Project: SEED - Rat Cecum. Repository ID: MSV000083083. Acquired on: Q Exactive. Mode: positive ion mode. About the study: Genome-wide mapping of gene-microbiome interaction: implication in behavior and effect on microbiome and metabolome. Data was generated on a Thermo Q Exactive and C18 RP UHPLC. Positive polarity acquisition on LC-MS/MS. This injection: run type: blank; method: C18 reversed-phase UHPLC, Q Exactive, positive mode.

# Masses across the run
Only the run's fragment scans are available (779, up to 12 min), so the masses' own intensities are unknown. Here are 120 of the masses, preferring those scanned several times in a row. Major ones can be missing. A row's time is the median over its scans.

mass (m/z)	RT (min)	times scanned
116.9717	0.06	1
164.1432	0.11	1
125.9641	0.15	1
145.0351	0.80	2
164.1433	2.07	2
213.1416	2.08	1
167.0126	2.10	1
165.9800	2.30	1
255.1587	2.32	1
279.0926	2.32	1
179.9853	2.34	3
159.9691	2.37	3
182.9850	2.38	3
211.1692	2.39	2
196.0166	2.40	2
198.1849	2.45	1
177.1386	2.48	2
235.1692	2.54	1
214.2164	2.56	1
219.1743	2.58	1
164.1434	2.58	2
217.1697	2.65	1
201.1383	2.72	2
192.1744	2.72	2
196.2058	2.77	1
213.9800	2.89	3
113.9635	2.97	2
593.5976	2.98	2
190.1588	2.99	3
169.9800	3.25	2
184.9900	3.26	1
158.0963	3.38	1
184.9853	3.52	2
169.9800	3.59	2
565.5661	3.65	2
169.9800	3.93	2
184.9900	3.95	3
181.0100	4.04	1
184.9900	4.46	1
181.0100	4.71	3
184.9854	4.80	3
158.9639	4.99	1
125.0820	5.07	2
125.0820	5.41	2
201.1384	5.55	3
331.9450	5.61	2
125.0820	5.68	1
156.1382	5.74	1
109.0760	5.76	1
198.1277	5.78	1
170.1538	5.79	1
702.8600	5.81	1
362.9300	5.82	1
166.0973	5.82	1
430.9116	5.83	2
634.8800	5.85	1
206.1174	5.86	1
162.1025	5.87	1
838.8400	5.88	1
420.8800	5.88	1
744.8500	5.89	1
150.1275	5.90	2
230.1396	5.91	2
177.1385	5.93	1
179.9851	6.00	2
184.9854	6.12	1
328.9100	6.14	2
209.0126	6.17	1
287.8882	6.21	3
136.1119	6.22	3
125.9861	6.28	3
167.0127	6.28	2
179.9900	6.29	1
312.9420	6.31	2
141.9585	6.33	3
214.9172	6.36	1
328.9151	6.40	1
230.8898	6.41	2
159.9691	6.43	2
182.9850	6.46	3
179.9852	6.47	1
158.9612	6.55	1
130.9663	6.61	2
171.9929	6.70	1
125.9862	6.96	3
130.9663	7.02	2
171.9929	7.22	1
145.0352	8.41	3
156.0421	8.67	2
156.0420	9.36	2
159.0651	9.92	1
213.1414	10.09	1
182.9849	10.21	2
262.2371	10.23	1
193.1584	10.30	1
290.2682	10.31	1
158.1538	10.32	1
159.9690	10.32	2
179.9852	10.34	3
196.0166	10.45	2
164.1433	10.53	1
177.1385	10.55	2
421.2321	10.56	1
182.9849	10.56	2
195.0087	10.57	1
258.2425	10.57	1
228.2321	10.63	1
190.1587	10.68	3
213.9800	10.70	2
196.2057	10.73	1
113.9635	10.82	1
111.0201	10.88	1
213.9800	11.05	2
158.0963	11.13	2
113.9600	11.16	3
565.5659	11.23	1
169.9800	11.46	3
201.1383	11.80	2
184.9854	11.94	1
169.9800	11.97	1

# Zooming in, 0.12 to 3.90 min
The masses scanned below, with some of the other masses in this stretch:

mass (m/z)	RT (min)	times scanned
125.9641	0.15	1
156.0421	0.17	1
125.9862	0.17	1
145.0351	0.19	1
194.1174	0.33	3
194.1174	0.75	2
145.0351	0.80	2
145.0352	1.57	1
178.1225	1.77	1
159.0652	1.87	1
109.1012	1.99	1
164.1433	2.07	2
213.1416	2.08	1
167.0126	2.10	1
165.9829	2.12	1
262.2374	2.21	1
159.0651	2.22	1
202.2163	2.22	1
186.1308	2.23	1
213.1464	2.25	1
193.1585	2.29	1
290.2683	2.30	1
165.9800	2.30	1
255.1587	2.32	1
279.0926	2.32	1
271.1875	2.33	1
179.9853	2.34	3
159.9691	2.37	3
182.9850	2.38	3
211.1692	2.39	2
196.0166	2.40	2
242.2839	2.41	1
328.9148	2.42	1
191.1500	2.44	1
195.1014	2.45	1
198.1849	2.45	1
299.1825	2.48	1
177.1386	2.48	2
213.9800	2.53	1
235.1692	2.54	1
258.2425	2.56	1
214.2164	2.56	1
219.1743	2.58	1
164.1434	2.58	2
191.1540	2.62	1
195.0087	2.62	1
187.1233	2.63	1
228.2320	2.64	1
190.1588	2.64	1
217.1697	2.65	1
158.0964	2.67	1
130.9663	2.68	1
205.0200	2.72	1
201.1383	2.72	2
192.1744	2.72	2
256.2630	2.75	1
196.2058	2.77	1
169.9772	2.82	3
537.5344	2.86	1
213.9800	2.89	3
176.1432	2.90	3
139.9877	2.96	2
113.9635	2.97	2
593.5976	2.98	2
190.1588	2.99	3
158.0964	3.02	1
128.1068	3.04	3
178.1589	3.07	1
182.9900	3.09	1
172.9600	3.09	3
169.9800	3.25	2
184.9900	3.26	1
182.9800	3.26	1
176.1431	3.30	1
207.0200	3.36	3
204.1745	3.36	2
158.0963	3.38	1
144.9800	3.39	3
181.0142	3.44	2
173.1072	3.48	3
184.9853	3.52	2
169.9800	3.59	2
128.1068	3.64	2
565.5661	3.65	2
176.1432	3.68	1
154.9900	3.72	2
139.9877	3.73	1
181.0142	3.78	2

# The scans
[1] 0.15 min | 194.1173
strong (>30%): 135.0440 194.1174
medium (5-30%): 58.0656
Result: The ion is C11H16NO2+. Estimated probability 1.00.
Assigned peaks: 194.1174 precursor; 135.0440 C8H7O2+; 58.0656 C3H8N+

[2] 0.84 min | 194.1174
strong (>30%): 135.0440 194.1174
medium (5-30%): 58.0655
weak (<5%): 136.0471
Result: The ion is C11H16NO2+. Estimated probability 1.00.
Assigned peaks: 194.1174 precursor; 135.0440 C8H7O2+; 58.0655 C3H8N+

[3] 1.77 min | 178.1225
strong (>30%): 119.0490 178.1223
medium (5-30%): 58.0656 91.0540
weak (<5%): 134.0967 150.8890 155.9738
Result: The ion is C11H16NO+. Estimated probability 1.00.
Chance of each structure for C11H16NO [M]+: (3-formylphenyl)methyl-trimethylazanium, C[N+](C)(C)Cc1cccc(C=O)c1, p=18%; (2-formylphenyl)methyl-trimethylazanium, C[N+](C)(C)Cc1ccccc1C=O, p=18%; trimethyl(phenacyl)azanium, C[N+](C)(C)CC(=O)c1ccccc1, p=16%; (4-formylphenyl)methyl-trimethylazanium, C[N+](C)(C)Cc1ccc(C=O)cc1, p=4%; other, p=44%
Assigned peaks: 178.1223 precursor; 134.0967 C9H12N+; 119.0490 C8H7O+; 91.0540 C7H7+; 58.0656 C3H8N+

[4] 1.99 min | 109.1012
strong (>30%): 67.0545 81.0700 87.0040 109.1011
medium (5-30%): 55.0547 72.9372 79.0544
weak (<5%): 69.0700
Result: The ion is C8H13+. Estimated probability 1.00.
Assigned peaks: 109.1011 precursor; 81.0700 C6H9+; 79.0544 C6H7+; 67.0545 C5H7+; 55.0547 C4H7+

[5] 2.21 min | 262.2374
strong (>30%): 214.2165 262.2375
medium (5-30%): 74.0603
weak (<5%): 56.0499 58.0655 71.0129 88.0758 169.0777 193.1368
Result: The ion is C14H32NO3+. Estimated probability 0.98.
Assigned peaks: 262.2375 precursor; 214.2165 C13H28NO+; 88.0758 C4H10NO+; 74.0603 C3H8NO+; 71.0129 C3H3O2+; 58.0655 C3H8N+; 56.0499 C3H6N+

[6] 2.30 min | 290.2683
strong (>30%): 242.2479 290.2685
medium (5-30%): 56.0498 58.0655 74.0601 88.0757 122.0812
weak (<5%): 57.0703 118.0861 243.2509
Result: The ion is C16H36NO3+. Estimated probability 0.99.
Assigned peaks: 290.2685 precursor; 242.2479 C15H32NO+; 122.0812 C4H12NO3+; 118.0861 C5H12NO2+; 88.0757 C4H10NO+; 74.0601 C3H8NO+; 58.0655 C3H8N+; 57.0703 C4H9+; 56.0498 C3H6N+

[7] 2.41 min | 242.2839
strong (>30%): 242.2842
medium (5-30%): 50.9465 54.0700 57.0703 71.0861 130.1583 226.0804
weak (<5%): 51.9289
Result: The ion is C16H36N+. Estimated probability 1.00.
Assigned peaks: 242.2842 precursor; 130.1583 C8H20N+; 71.0861 C5H11+; 57.0703 C4H9+

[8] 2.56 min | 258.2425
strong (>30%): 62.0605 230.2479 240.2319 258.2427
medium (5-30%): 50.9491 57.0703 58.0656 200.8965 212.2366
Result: Ion C15H32NO2+, likely [M+H]+ of C15H31NO2; structure open. Estimated probability 0.90.
Chance of each structure for C15H31NO2 [M+H]+: CCCCCCCCCCCCN(C=O)CCO (in silico), p=20%; other, p=80%
Assigned peaks: 258.2427 precursor; 240.2319 C15H30NO+; 230.2479 C14H32NO+; 212.2366 C14H30N+; 62.0605 C2H8NO+; 58.0656 C3H8N+; 57.0703 C4H9+

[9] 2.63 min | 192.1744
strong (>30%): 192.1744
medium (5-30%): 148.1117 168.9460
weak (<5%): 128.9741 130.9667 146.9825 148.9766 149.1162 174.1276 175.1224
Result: The ion is C13H22N+. Estimated probability 0.96.
Assigned peaks: 192.1744 precursor; 148.1117 C10H14N+

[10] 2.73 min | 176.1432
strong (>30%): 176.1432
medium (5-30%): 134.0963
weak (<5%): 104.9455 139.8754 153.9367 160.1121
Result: The ion is C12H18N+. Estimated probability 0.99.
Assigned peaks: 176.1432 precursor; 160.1121 C11H14N+; 134.0963 C9H12N+

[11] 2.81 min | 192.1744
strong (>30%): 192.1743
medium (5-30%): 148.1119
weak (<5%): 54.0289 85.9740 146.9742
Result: The ion is C13H22N+. Estimated probability 0.98.
Assigned peaks: 192.1743 precursor; 148.1119 C10H14N+

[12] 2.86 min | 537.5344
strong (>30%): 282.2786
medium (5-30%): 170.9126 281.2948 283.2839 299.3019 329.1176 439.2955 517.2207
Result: [M+H]+ of C34H68N2O2; a weak lead is N-[2-(hexadecanoylamino)ethyl]hexadecanamide, CCCCCCCCCCCCCCCC(=O)NCCNC(=O)CCCCCCCCCCCCCCC or something close to it. This scan alone may not settle the call. Estimated probability 0.53.
Assigned peaks: 282.2786 C18H36NO+; 281.2948 C18H37N2+

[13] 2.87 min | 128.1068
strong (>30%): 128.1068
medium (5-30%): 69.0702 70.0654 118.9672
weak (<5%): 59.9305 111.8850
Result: The ion is C7H14NO+. Estimated probability 0.99.
Assigned peaks: 128.1068 precursor; 70.0654 C4H8N+; 69.0702 C5H9+

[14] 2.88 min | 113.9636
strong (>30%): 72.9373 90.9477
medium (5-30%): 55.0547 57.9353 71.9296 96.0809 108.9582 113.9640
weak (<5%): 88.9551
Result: Reads as iron adduct ion (FeC2H4NO+). Estimated probability 0.97.

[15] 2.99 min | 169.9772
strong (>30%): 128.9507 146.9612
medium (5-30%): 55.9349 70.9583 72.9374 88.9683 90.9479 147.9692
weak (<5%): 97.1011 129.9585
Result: Likely inorganic or metal-containing ion. Estimated probability 0.80.

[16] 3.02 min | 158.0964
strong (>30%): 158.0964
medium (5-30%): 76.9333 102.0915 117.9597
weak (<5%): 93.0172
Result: Likely inorganic or metal-containing ion. This scan alone may not settle the call. Estimated probability 0.78.

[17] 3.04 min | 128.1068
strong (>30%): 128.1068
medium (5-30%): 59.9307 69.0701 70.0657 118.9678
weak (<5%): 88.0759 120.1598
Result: The ion is C7H14NO+. Estimated probability 0.99.
Assigned peaks: 128.1068 precursor; 88.0759 C4H10NO+; 70.0657 C4H8N+; 69.0701 C5H9+

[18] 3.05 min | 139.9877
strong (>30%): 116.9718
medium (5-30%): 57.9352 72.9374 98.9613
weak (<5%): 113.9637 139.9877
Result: Likely inorganic or metal-containing ion. Estimated probability 0.80.

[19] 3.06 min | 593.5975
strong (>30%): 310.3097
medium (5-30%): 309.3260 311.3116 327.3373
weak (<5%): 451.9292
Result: [M+H]+ of C38H76N2O2; a weak lead is CCCCCCCCCCCCCCCCCC(=O)NCCNC(=O)CCCCCCCCCCCCCCCCC or something close to it. Estimated probability 0.52.
Chance of each structure for C38H76N2O2 [M+H]+: CCCCCCCCCCCCCCCCCC(=O)NCCNC(=O)CCCCCCCCCCCCCCCCC, p=49%; other, p=51%
Assigned peaks: 327.3373 C20H43N2O+; 310.3097 C20H40NO+; 309.3260 C20H41N2+

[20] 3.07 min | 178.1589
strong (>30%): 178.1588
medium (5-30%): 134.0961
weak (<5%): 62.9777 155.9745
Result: Ion C12H20N+, likely [M+H]+ of C12H19N; structure open. Estimated probability 0.88.
Assigned peaks: 178.1588 precursor; 134.0961 C9H12N+

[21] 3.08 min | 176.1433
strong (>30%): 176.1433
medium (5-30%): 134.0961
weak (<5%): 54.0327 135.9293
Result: The ion is C12H18N+. Estimated probability 0.99.
Assigned peaks: 176.1433 precursor; 134.0961 C9H12N+

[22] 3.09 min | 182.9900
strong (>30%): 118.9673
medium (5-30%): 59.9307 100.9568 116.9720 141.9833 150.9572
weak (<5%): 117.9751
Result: Likely inorganic or metal-containing ion. Estimated probability 0.80.

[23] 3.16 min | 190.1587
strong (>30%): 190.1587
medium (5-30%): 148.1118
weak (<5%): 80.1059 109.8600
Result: Ion C13H20N+, likely [M+H]+ of C13H19N; structure open. Estimated probability 0.74.
Assigned peaks: 190.1587 precursor; 148.1118 C10H14N+

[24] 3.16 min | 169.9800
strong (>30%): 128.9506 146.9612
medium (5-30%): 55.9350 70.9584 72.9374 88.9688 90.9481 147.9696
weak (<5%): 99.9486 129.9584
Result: Likely inorganic or metal-containing ion. Estimated probability 0.80.

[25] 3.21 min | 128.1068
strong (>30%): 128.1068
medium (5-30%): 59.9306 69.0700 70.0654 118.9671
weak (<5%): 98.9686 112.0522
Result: The ion is C7H14NO+. Estimated probability 0.99.
Assigned peaks: 128.1068 precursor; 70.0654 C4H8N+; 69.0700 C5H9+

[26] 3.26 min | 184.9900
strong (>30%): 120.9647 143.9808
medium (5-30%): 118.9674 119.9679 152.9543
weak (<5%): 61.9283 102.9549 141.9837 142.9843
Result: Likely inorganic or metal-containing ion. Estimated probability 0.80.

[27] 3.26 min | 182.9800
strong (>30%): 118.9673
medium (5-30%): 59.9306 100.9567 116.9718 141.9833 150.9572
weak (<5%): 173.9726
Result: Likely inorganic or metal-containing ion. Estimated probability 0.80.

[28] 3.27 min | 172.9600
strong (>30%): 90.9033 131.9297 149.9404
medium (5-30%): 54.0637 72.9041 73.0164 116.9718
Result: Likely inorganic or metal-containing ion. Estimated probability 0.80.

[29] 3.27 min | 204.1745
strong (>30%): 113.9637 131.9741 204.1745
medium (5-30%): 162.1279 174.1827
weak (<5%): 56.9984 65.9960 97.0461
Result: Best ion formula, uncertain: C14H22N+. This scan alone may not settle the call.

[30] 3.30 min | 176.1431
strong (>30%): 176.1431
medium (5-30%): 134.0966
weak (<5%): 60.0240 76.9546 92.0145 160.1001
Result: The ion is C12H18N+. Estimated probability 0.98.
Assigned peaks: 176.1431 precursor; 134.0966 C9H12N+

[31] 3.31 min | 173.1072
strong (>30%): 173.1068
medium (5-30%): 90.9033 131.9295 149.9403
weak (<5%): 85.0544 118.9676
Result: Likely inorganic or metal-containing ion. Estimated probability 0.80.

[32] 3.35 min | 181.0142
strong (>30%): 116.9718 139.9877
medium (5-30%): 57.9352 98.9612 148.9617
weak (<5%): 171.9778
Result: Likely inorganic or metal-containing ion. Estimated probability 0.80.

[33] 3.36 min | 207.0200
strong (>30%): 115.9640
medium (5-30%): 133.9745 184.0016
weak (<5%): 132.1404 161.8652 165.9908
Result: Likely inorganic or metal-containing ion. This scan alone may not settle the call. Estimated probability 0.78.

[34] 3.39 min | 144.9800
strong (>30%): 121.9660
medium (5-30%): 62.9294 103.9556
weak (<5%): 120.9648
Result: Likely inorganic or metal-containing ion. This scan alone may not settle the call. Estimated probability 0.78.

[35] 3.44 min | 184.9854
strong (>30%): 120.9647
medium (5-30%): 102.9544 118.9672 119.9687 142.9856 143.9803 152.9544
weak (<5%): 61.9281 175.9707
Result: Likely inorganic or metal-containing ion. Estimated probability 0.80.

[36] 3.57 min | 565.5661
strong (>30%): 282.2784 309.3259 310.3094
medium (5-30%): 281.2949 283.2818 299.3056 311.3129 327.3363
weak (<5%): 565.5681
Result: Ion C36H73N2O2+, likely [M+H]+ of C36H72N2O2; structure open. Estimated probability 0.99. Likely class: Fatty Acyls.
Chance of each structure for C36H72N2O2 [M+H]+: N-[2-(hexadecanoylamino)ethyl]octadecanamide, CCCCCCCCCCCCCCCCCC(=O)NCCNC(=O)CCCCCCCCCCCCCCC, p=56%; other, p=44%
Assigned peaks: 565.5681 precursor; 327.3363 C20H43N2O+; 310.3094 C20H40NO+; 309.3259 C20H41N2+; 299.3056 C18H39N2O+; 282.2784 C18H36NO+; 281.2949 C18H37N2+

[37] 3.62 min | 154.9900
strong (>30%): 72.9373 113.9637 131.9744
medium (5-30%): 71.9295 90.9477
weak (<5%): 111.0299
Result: Likely inorganic or metal-containing ion. Estimated probability 0.80.

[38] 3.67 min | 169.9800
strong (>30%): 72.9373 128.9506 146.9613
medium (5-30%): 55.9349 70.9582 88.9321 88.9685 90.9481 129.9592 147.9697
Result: Likely inorganic or metal-containing ion. Estimated probability 0.80.

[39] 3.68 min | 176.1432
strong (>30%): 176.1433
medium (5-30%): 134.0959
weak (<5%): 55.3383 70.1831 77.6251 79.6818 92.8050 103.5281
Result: The ion is C12H18N+. This scan alone may not settle the call.

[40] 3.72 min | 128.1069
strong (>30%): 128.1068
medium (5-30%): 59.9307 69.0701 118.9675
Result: The ion is C7H14NO+.

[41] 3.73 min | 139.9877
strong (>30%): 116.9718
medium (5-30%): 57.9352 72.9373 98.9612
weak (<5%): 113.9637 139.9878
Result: Likely inorganic or metal-containing ion. Estimated probability 0.80.

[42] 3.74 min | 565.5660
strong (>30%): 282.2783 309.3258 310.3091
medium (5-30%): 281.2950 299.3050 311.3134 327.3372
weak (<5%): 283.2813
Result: Ion C36H73N2O2+, likely [M+H]+ of C36H72N2O2; structure open. Estimated probability 0.99.
Chance of each structure for C36H72N2O2 [M+H]+: N-[2-(hexadecanoylamino)ethyl]octadecanamide, CCCCCCCCCCCCCCCCCC(=O)NCCNC(=O)CCCCCCCCCCCCCCC, p=56%; other, p=44%
Assigned peaks: 327.3372 C20H43N2O+; 310.3091 C20H40NO+; 309.3258 C20H41N2+; 299.3050 C18H39N2O+; 282.2783 C18H36NO+; 281.2950 C18H37N2+

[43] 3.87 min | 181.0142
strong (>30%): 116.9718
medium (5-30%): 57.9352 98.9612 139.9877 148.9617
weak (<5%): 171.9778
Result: Likely inorganic or metal-containing ion. Estimated probability 0.80.

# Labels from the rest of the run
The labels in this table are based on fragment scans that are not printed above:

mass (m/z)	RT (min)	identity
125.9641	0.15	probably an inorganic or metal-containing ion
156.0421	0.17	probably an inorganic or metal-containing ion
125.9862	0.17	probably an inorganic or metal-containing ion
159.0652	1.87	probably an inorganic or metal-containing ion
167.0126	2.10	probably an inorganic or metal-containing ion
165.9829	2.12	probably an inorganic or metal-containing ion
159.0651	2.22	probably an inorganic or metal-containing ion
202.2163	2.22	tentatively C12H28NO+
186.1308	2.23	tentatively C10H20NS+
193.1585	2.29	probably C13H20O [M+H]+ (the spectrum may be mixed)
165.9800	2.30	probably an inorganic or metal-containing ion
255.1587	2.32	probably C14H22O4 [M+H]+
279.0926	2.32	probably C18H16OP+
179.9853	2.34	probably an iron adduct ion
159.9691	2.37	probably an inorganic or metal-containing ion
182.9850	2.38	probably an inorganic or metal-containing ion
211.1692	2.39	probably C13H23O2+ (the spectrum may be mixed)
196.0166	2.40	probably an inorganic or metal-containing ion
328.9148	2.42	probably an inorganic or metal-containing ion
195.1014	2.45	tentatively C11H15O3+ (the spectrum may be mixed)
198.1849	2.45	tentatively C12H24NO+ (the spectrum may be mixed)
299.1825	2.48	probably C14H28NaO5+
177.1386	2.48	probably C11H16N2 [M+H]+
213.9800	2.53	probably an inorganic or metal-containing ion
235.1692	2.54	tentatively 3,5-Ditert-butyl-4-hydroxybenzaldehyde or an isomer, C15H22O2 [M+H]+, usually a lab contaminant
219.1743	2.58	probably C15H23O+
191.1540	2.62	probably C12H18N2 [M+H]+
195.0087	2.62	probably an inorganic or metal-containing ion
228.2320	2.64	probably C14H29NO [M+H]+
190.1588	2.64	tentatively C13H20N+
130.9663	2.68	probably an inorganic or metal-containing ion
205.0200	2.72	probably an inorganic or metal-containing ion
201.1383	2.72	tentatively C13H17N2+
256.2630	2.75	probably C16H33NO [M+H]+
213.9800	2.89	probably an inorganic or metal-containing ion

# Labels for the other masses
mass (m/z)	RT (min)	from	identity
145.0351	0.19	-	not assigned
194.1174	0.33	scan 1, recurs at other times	C11H16NO2+ (perhaps background, or a peak's tail)
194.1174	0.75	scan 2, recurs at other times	C11H16NO2+ (perhaps background, or a peak's tail)
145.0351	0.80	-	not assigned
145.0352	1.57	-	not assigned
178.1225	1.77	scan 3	C11H16NO+
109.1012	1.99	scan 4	C8H13+
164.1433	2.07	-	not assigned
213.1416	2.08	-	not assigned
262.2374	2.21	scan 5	C14H32NO3+
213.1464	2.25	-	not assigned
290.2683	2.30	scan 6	C16H36NO3+
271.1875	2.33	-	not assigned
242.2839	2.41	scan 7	C16H36N+
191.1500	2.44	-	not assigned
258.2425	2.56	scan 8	probably C15H31NO2 [M+H]+
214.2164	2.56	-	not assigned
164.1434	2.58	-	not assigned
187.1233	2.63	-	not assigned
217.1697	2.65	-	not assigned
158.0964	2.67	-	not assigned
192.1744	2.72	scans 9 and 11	C13H22N+
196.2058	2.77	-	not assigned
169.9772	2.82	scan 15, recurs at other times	probably an inorganic or metal-containing ion (perhaps background, or a peak's tail)
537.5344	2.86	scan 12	tentatively N-[2-(hexadecanoylamino)ethyl]hexadecanamide or an isomer, C34H68N2O2 [M+H]+, usually a lab contaminant
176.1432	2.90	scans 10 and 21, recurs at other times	C12H18N+ (perhaps background, or a peak's tail)
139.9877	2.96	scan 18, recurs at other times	probably an inorganic or metal-containing ion (perhaps background, or a peak's tail)
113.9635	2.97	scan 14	probably an iron adduct ion
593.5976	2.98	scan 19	tentatively CCCCCCCCCCCCCCCCCC(=O)NCCNC(=O)CCCCCCCCCCCCCCCCC or an isomer, C38H76N2O2 [M+H]+, usually a lab contaminant
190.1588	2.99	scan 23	probably C13H19N [M+H]+
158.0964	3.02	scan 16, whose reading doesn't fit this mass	not assigned
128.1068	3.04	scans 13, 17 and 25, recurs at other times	C7H14NO+ (perhaps background, or a peak's tail)
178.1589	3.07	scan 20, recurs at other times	probably C12H19N [M+H]+ (perhaps background, or a peak's tail)
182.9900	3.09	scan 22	probably an inorganic or metal-containing ion
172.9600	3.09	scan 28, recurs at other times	probably an inorganic or metal-containing ion (perhaps background, or a peak's tail)
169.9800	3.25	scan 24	probably an inorganic or metal-containing ion
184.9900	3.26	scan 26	probably an inorganic or metal-containing ion
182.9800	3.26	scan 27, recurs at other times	probably an inorganic or metal-containing ion (perhaps background, or a peak's tail)
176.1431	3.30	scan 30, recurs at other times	C12H18N+ (perhaps background, or a peak's tail)
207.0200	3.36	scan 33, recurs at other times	probably an inorganic or metal-containing ion (perhaps background, or a peak's tail)
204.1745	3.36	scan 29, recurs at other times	tentatively C14H22N+ (perhaps background, or a peak's tail)
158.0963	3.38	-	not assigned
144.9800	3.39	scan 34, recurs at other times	probably an inorganic or metal-containing ion (perhaps background, or a peak's tail)
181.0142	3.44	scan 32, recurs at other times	probably an inorganic or metal-containing ion (perhaps background, or a peak's tail)
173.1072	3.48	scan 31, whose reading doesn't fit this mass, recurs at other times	not assigned (perhaps background, or a peak's tail)
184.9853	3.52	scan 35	probably an inorganic or metal-containing ion
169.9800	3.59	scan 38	probably an inorganic or metal-containing ion
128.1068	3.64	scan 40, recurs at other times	probably C7H14NO+ (perhaps background, or a peak's tail)
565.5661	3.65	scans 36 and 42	probably C36H72N2O2 [M+H]+
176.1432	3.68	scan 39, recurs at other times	probably C12H18N+ (perhaps background, or a peak's tail)
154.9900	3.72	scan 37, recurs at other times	probably an inorganic or metal-containing ion (perhaps background, or a peak's tail)
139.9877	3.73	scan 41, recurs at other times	probably an inorganic or metal-containing ion (perhaps background, or a peak's tail)
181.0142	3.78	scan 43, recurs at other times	probably an inorganic or metal-containing ion (perhaps background, or a peak's tail)